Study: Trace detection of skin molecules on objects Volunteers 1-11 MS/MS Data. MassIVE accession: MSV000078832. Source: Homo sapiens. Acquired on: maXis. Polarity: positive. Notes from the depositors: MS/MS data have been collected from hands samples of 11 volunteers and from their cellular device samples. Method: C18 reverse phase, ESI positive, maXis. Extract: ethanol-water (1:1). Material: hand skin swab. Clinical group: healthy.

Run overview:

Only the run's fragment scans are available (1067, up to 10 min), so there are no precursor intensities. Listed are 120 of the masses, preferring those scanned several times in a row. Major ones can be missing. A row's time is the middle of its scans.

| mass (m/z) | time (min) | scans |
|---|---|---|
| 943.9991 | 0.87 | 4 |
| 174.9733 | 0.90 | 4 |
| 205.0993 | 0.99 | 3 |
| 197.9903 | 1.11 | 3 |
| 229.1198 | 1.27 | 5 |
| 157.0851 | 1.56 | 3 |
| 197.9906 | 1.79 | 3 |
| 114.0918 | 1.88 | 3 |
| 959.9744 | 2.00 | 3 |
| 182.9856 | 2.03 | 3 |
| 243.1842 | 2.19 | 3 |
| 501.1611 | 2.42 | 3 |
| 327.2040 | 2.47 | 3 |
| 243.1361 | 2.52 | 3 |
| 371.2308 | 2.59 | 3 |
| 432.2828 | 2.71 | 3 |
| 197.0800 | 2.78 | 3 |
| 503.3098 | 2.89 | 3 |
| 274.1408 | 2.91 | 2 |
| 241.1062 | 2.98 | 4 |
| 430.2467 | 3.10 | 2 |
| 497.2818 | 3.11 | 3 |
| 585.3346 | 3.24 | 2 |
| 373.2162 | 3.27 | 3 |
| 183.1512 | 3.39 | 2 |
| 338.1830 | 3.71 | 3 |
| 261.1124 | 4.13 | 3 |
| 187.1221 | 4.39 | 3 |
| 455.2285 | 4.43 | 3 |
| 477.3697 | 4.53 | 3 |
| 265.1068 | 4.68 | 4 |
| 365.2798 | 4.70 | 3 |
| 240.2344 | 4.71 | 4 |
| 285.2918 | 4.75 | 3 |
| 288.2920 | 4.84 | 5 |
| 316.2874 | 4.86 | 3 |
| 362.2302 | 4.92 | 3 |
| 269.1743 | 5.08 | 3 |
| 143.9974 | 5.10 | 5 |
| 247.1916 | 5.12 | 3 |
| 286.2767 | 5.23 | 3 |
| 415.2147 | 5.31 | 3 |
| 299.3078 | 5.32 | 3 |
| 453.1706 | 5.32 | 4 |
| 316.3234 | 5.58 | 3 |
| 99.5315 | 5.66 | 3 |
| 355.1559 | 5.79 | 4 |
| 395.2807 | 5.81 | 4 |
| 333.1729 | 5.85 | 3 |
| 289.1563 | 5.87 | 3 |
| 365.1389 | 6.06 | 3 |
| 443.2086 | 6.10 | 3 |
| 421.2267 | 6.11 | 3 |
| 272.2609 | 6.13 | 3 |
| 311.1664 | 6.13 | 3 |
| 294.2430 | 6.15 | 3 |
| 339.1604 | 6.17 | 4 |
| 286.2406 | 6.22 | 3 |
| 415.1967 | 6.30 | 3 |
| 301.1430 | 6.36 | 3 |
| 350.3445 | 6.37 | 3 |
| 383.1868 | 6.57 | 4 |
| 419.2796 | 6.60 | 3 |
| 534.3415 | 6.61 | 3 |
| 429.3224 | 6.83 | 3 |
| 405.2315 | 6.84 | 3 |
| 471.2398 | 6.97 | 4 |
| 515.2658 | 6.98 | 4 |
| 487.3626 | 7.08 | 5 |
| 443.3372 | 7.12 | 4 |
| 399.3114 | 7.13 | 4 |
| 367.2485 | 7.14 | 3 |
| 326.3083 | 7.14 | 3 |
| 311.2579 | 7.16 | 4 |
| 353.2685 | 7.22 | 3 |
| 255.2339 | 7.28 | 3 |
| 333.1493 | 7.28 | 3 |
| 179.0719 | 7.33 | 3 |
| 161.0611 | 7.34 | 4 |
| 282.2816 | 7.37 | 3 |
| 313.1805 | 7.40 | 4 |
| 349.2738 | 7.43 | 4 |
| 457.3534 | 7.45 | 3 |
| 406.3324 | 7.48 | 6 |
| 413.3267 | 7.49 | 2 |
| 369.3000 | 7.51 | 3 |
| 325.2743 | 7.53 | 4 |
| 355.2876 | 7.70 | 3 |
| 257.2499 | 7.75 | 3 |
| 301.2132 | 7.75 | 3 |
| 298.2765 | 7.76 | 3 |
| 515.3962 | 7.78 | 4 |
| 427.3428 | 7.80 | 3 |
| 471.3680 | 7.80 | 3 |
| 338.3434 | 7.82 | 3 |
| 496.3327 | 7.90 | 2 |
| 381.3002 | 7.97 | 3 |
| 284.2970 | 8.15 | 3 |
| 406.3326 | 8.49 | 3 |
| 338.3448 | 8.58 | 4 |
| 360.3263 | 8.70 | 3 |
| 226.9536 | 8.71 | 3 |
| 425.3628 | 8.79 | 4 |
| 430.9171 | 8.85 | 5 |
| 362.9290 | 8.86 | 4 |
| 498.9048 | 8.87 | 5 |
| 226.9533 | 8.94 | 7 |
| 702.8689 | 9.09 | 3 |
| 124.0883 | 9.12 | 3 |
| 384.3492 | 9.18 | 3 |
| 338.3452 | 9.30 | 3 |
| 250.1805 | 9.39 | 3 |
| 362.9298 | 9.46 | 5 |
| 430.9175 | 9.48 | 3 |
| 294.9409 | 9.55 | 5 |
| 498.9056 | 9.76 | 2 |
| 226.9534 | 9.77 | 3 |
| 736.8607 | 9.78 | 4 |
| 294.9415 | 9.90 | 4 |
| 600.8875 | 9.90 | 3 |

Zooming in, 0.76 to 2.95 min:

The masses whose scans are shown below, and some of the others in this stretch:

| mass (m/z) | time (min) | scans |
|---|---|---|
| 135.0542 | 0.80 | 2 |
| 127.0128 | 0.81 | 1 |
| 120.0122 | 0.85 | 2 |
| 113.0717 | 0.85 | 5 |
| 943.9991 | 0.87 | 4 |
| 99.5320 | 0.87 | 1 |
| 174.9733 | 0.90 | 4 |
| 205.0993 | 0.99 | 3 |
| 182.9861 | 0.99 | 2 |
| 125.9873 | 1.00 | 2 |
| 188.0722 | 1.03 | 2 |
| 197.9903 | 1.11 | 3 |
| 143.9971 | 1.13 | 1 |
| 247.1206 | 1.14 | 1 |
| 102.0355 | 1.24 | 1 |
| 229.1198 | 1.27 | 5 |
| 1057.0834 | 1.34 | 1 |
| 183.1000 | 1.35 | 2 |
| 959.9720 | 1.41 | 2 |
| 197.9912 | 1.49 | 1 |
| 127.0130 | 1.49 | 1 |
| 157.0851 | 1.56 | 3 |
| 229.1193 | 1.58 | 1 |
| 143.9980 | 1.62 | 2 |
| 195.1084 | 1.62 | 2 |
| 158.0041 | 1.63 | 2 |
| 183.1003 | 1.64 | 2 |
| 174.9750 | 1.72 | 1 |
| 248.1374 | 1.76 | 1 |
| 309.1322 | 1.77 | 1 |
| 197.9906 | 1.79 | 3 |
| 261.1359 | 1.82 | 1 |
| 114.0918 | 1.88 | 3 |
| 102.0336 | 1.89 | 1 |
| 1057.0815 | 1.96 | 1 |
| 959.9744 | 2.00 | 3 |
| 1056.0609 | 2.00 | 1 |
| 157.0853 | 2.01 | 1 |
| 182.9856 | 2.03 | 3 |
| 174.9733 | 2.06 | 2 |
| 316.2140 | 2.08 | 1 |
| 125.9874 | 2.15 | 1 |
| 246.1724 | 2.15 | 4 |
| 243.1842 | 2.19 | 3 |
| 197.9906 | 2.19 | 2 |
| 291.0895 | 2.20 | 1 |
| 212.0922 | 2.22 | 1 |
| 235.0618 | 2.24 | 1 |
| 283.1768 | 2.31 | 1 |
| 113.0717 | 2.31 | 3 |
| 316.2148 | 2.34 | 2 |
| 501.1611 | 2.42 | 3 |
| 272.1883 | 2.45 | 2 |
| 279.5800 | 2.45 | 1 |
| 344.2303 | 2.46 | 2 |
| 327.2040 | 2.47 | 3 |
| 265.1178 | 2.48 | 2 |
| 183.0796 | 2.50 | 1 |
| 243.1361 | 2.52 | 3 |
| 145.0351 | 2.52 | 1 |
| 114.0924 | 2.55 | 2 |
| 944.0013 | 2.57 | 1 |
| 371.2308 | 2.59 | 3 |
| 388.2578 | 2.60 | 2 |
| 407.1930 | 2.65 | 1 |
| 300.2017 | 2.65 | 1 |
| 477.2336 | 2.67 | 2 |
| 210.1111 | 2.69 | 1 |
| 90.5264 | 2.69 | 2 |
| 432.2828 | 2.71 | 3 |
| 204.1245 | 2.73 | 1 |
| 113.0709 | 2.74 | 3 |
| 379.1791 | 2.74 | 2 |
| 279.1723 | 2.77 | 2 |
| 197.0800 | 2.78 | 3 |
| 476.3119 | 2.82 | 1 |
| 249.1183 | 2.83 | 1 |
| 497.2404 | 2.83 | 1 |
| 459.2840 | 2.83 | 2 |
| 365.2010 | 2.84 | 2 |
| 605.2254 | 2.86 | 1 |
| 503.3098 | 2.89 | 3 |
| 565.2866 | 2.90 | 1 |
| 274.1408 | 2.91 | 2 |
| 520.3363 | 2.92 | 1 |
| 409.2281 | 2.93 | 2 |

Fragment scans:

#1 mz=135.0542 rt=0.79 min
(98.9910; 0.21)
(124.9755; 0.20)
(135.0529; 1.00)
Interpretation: Ion formula C5H8N2NaO+; adduct and structure open. This ion alone may not settle the call.

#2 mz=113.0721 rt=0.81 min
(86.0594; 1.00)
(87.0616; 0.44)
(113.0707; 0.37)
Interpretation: Likely formula C5H8N2O ([M+H]+, ion C5H9N2O+). Confidence 0.87.
Assigned peaks:
  86.0594 = C4H8NO+ loss of HCN
  113.0707 = C5H9N2O+ (precursor)

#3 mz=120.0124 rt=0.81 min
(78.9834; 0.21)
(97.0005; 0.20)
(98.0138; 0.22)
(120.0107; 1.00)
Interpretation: Best ion formula, uncertain: C3H6NO2S+. A better scan would help confirm this.

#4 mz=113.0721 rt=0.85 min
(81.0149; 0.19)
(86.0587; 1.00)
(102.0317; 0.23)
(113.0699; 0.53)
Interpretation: Ion formula C5H9N2O+; adduct and structure open. A better scan would help confirm this.

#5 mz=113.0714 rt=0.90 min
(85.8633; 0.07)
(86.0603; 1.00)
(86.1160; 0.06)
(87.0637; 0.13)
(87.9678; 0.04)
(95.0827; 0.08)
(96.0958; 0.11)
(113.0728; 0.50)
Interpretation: Mass differences fit HCN to 86.0603. Fragments with one fitting formula: 86.0603 C4H8NO+. Candidate ion formulas, none certain: C5H9N2O+, score 0.11.

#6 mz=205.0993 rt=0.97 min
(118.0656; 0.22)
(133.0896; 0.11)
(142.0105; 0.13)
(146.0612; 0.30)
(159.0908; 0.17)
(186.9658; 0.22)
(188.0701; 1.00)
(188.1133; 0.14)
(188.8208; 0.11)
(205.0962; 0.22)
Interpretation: Likely formula C11H12N2O2 ([M+H]+, ion C11H13N2O2+). Confidence 0.94. Likely class: Indoles and derivatives.
Ranked candidates for C11H12N2O2 [M+H]+:
  9% Tryptophan, NC(Cc1c[nH]c2ccccc12)C(=O)O
  7% 2-(1H-indol-3-ylmethylamino)acetic acid, O=C(O)CNCc1c[nH]c2ccccc12
  84% other
Assigned peaks:
  118.0656 = C8H8N+ loss of C3H5NO2
  133.0896 = C9H11N+•
  159.0908 = C10H11N2+ loss of CH2O2
  188.0701 = C11H10NO2+ loss of NH3
  205.0962 = C11H13N2O2+ (precursor)

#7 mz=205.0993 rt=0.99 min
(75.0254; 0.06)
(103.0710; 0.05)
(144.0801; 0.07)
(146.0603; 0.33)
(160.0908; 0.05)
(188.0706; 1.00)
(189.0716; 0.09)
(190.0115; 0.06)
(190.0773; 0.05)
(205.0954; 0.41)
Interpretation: [M+H]+ of C11H12N2O2, probably Tryptophan, NC(Cc1c[nH]c2ccccc12)C(=O)O. Confidence 0.79. Likely class: Indoles and derivatives. A better scan would help confirm this.
Ranked candidates for C11H12N2O2 [M+H]+:
  79% Tryptophan, NC(Cc1c[nH]c2ccccc12)C(=O)O
  21% other
Assigned peaks:
  144.0801 = C10H10N+ loss of CH3NO2
  146.0603 = C9H8NO+ loss of C2H5NO
  188.0706 = C11H10NO2+ loss of NH3
  205.0954 = C11H13N2O2+ (precursor)

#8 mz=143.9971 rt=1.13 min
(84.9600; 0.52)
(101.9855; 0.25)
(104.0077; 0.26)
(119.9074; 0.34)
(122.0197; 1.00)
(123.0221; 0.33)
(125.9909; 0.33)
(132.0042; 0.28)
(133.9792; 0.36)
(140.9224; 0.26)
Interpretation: Reads as inorganic or metal-containing ion. A better scan would help confirm this. Confidence 0.51.

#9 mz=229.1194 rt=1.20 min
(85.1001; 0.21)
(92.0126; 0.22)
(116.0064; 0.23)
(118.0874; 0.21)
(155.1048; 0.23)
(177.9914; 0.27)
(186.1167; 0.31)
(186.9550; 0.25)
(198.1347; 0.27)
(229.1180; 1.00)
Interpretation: Best ion formula, uncertain: C10H17N2O4+. A better scan would help confirm this. Much of the strong signal is not assigned to this ion.

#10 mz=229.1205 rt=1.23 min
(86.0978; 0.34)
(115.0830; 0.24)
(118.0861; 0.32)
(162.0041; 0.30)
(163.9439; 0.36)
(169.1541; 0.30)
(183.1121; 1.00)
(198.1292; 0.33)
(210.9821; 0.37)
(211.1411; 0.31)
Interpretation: Best ion formula, uncertain: C10H17N2O4+.

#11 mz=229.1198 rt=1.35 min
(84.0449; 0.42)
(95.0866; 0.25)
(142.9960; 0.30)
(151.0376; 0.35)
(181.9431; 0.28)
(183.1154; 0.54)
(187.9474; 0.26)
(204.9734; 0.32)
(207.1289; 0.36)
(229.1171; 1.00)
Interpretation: Best ion formula, uncertain: C10H17N2O4+. A better scan would help confirm this.

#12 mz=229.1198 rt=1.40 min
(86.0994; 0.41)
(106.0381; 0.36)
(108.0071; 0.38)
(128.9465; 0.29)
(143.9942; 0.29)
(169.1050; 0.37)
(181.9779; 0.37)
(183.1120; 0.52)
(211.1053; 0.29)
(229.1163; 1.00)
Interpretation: Likely formula C10H16N2O4 ([M+H]+, ion C10H17N2O4+).

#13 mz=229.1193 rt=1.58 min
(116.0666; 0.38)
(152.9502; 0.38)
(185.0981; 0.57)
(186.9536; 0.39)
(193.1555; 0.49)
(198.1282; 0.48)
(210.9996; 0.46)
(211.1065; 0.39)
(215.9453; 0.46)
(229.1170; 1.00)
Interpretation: Best ion formula, uncertain: C10H17N2O4+. A better scan would help confirm this. Much of the strong signal is not assigned to this ion.

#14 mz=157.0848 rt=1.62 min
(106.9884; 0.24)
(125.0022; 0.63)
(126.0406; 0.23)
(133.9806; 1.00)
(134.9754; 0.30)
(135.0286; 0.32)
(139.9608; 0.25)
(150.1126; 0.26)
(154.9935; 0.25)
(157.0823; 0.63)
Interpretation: Mass differences fit CH5N to 126.0406.

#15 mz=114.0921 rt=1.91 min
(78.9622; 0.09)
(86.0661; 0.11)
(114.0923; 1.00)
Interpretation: Best ion formula, uncertain: C6H12NO+. A better scan would help confirm this.

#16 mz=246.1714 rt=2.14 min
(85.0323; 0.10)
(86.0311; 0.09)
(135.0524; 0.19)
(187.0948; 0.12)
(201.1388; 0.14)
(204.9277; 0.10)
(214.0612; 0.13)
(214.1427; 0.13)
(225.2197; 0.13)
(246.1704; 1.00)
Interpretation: Mass differences fit CH4O to 214.1427, C3H9N to 187.0948.

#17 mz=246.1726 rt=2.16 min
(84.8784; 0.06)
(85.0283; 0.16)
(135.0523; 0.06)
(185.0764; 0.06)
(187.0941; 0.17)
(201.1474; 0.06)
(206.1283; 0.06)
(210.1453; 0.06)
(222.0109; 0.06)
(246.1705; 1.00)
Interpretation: Not annotated.

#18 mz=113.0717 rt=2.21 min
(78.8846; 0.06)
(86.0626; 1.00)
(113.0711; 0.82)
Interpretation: Ion formula C5H9N2O+; adduct and structure open. A better scan would help confirm this.

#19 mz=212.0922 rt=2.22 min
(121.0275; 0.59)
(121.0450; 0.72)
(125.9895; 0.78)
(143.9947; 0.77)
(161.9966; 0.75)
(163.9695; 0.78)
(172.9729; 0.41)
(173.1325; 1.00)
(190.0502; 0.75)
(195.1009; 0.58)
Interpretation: Mass differences fit C3H9NO2 to 121.0275.

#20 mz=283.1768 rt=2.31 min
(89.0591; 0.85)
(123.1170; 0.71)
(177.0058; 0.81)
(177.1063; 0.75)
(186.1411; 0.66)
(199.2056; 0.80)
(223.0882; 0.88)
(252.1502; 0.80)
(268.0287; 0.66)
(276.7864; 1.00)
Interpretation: Fragments with one fitting formula: 123.1170 C9H15+, 89.0591 C4H9O2+.

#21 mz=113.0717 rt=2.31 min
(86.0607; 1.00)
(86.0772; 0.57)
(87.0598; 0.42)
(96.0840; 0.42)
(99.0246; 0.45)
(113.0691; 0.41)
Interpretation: Likely formula C5H8N2O ([M+H]+, ion C5H9N2O+).

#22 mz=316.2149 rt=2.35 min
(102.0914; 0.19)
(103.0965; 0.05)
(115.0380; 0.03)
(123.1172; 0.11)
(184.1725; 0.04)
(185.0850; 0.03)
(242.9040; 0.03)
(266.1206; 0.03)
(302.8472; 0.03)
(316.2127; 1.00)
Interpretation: Best ion formula, uncertain: C16H30NO5+. A better scan would help confirm this.

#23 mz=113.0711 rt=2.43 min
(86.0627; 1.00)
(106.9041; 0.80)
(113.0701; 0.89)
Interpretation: Best ion formula, uncertain: C5H9N2O+. A better scan would help confirm this.

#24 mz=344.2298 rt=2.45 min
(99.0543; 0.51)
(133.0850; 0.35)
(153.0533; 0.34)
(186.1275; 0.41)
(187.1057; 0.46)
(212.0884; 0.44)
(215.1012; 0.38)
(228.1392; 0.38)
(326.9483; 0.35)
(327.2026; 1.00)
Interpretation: Best ion formula, uncertain: C14H34NO8+. This ion alone may not settle the call. Much of the strong signal is not assigned to this ion.

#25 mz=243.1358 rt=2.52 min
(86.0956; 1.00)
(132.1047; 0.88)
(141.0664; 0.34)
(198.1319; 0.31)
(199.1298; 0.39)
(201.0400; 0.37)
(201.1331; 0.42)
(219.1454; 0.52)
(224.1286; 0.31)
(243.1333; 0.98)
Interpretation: Best ion formula, uncertain: C11H19N2O4+. Much of the strong signal is not assigned to this ion.

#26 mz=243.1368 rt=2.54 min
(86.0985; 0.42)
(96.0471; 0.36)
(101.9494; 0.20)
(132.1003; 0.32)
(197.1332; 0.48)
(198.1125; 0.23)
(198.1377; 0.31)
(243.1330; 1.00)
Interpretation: Best ion formula, uncertain: C11H19N2O4+. A better scan would help confirm this.

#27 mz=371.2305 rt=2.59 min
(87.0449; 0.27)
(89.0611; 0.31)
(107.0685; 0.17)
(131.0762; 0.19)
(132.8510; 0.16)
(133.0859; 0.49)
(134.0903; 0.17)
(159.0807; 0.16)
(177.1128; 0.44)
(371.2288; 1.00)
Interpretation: Fragments with one fitting formula: 87.0449 C4H7O2+.

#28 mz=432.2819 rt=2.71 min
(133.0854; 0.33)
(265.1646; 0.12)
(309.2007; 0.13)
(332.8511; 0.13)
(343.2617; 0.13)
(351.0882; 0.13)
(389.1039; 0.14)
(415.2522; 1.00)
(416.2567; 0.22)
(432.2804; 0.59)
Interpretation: Best ion formula, uncertain: C18H42NO10+. This spectrum alone may not be enough to confirm it.

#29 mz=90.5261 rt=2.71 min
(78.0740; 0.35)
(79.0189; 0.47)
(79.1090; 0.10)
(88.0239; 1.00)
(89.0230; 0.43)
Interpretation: Not annotated.

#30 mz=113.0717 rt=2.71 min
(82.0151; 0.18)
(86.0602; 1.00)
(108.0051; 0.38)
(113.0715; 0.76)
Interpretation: Likely formula C5H8N2O ([M+H]+, ion C5H9N2O+). Confidence 0.93.
Assigned peaks:
  86.0602 = C4H8NO+ loss of HCN
  113.0715 = C5H9N2O+ (precursor)

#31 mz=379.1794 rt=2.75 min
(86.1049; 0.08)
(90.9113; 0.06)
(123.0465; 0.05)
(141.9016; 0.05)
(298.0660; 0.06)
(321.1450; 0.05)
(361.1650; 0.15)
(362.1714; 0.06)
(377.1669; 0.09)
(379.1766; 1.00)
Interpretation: Mass differences fit H2O to 361.1650.

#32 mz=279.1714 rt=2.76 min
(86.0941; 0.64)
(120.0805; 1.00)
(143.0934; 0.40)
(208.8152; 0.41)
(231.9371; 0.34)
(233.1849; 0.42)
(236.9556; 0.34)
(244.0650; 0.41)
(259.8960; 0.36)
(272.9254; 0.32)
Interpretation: Fragments with one fitting formula: 120.0805 C8H10N+.

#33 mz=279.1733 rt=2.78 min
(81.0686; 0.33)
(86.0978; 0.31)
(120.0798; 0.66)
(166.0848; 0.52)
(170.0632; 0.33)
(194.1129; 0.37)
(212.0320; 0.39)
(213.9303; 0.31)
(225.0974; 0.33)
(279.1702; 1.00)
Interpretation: Best ion formula, uncertain: C15H23N2O3+.

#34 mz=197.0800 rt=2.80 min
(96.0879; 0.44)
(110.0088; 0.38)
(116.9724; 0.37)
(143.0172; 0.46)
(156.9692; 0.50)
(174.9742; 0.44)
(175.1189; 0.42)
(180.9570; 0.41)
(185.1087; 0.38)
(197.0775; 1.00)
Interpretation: Ion formula C8H14NaO4+; adduct and structure open. This ion alone may not settle the call. Much of the strong signal is not assigned to this ion.

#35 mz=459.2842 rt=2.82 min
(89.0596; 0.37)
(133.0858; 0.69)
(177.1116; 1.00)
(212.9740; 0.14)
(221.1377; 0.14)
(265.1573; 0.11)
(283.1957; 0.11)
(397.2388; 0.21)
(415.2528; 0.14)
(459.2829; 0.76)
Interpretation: Ion formula C20H43O11+; adduct and structure open. Confidence 0.99. Likely class: Organooxygen compounds. Possibly formed in the source.
Assigned peaks:
  89.0596 = C4H9O2+
  133.0858 = C6H13O3+
  177.1116 = C8H17O4+
  221.1377 = C10H21O5+
  415.2528 = C18H39O10+ loss of C2H4O
  459.2829 = C20H43O11+ (precursor)

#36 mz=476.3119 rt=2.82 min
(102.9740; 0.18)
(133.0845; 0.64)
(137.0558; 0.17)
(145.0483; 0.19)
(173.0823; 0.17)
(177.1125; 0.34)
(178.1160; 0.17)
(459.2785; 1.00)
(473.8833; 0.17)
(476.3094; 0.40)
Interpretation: [M+NH4]+ of C20H42O11, probably decaethylene glycol, OCCOCCOCCOCCOCCOCCOCCOCCOCCOCCO.

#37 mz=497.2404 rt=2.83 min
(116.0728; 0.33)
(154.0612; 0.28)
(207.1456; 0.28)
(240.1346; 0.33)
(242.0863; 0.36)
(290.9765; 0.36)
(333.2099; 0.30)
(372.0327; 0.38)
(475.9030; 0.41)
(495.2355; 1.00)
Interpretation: Appears at about the same time as scan 36, and the two masses fit one molecule, C20H42O11, as [M+NH4]+ there and [M+K]+ here. So this ion is probably C20H42KO11+.

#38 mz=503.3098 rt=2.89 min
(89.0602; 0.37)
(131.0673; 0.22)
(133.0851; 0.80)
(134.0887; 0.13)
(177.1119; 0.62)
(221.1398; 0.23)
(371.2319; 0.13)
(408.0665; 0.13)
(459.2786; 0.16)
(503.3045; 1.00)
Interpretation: [M+H]+ of C22H46O12, probably undecaethylene glycol, OCCOCCOCCOCCOCCOCCOCCOCCOCCOCCOCCO.

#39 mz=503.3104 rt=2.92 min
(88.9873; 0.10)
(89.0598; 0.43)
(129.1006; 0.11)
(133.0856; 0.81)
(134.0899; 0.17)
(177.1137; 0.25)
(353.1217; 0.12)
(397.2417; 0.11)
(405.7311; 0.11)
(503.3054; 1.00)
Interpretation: Fragments with one fitting formula: 89.0598 C4H9O2+.

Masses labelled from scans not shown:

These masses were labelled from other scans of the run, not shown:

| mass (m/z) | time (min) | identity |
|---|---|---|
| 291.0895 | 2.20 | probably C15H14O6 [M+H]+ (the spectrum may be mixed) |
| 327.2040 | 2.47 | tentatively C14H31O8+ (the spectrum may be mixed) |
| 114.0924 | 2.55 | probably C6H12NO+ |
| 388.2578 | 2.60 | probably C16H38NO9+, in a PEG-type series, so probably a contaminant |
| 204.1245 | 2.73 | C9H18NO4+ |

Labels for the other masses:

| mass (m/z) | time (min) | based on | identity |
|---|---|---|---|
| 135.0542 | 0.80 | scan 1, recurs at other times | probably C5H8N2NaO+ (perhaps background, or a peak's tail) |
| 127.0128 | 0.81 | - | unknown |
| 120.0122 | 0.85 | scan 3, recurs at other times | tentatively C3H6NO2S+ (perhaps background, or a peak's tail) |
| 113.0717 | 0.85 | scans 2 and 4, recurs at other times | probably C5H8N2O [M+H]+ (perhaps background, or a peak's tail) |
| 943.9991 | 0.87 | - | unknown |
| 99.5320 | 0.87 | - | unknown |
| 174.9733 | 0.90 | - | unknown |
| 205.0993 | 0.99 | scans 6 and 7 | likely Tryptophan, C11H12N2O2 [M+H]+ |
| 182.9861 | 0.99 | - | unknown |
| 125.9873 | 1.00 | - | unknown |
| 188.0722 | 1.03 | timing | probably [M+H-NH3]+ of the molecule that gives 205.0993 (likely Tryptophan) |
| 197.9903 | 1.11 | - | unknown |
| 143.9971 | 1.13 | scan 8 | probably an inorganic or metal-containing ion |
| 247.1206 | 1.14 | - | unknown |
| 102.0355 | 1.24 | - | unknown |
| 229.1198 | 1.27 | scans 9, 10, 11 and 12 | probably C10H16N2O4 [M+H]+ |
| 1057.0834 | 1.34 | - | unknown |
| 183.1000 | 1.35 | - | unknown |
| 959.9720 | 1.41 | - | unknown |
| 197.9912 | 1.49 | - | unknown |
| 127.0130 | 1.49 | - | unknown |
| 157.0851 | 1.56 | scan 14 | unknown |
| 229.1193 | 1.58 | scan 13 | tentatively C10H17N2O4+ (the spectrum may be mixed) |
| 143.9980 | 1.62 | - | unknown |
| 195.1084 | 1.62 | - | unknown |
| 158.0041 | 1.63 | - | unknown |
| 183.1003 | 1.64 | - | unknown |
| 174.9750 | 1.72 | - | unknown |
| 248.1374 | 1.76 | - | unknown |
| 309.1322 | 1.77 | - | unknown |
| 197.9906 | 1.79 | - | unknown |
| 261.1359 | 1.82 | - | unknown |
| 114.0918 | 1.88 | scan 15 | tentatively C6H12NO+ |
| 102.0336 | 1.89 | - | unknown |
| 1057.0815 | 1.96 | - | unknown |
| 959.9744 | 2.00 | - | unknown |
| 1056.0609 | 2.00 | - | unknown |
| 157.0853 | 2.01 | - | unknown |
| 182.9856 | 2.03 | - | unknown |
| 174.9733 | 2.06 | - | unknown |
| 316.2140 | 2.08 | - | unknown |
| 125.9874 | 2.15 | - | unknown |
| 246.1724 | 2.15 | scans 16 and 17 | unknown |
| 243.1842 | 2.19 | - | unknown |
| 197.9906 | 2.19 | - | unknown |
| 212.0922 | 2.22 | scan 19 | unknown |
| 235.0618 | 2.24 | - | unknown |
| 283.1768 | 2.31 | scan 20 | unknown |
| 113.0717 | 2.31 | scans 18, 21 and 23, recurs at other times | probably C5H8N2O [M+H]+ (perhaps background, or a peak's tail) |
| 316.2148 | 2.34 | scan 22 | tentatively C16H30NO5+ |
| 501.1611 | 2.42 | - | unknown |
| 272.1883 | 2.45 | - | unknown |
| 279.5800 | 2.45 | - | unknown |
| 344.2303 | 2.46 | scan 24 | tentatively C14H34NO8+ (the spectrum may be mixed), in a PEG-type series, so probably a contaminant |
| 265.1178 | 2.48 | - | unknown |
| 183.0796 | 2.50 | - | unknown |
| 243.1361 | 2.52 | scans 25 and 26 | tentatively C11H19N2O4+ (the spectrum may be mixed) |
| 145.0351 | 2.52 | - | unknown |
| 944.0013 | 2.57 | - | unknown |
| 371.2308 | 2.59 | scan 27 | unknown |
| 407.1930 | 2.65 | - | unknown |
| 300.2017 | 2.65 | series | likely a PEG-type polymer or detergent, in a series 44.026 Da apart in neutral mass |
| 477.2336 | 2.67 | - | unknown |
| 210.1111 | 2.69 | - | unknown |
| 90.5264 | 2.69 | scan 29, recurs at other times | unknown (perhaps background, or a peak's tail) |
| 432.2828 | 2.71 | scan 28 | tentatively C18H42NO10+, in a PEG-type series, so probably a contaminant |
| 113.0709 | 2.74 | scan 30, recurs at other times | probably C5H8N2O [M+H]+ (perhaps background, or a peak's tail) |
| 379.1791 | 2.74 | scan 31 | unknown |
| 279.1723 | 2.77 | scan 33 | tentatively C15H23N2O3+ |
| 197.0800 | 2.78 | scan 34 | probably C8H14NaO4+ (the spectrum may be mixed) |
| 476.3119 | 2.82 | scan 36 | likely decaethylene glycol, C20H42O11 [M+NH4]+, usually a lab contaminant |
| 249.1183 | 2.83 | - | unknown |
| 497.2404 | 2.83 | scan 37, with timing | probably [M+K]+ of the molecule that gives 476.3119 (likely decaethylene glycol), usually a lab contaminant |
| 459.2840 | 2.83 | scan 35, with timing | probably [M+H]+ of the molecule that gives 476.3119 (likely decaethylene glycol), usually a lab contaminant |
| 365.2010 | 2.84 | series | likely a PEG-type polymer or detergent, in a series 44.026 Da apart in neutral mass |
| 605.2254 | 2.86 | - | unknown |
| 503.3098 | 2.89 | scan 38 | likely undecaethylene glycol, C22H46O12 [M+H]+, usually a lab contaminant |
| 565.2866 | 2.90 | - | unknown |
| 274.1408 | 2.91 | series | likely a PEG-type polymer or detergent, in a series 44.026 Da apart in neutral mass |
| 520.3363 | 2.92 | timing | probably [M+NH4]+ of the molecule that gives 503.3098 (likely undecaethylene glycol), usually a lab contaminant |
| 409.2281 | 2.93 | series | likely a PEG-type polymer or detergent, in a series 44.026 Da apart in neutral mass |

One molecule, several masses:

- At 0.99 min, 2 masses probably come from one molecule, likely Tryptophan (C11H12N2O2): 205.0993 [M+H]+ and 188.0722 [M+H-NH3]+.
- At 2.82 min, 3 masses probably come from one molecule, likely decaethylene glycol (C20H42O11), usually a lab contaminant: 476.3119 [M+NH4]+, 459.2840 [M+H]+ and 497.2404 [M+K]+.
- At 2.89 min, 2 masses probably come from one molecule, likely undecaethylene glycol (C22H46O12), usually a lab contaminant: 503.3098 [M+H]+ and 520.3363 [M+NH4]+.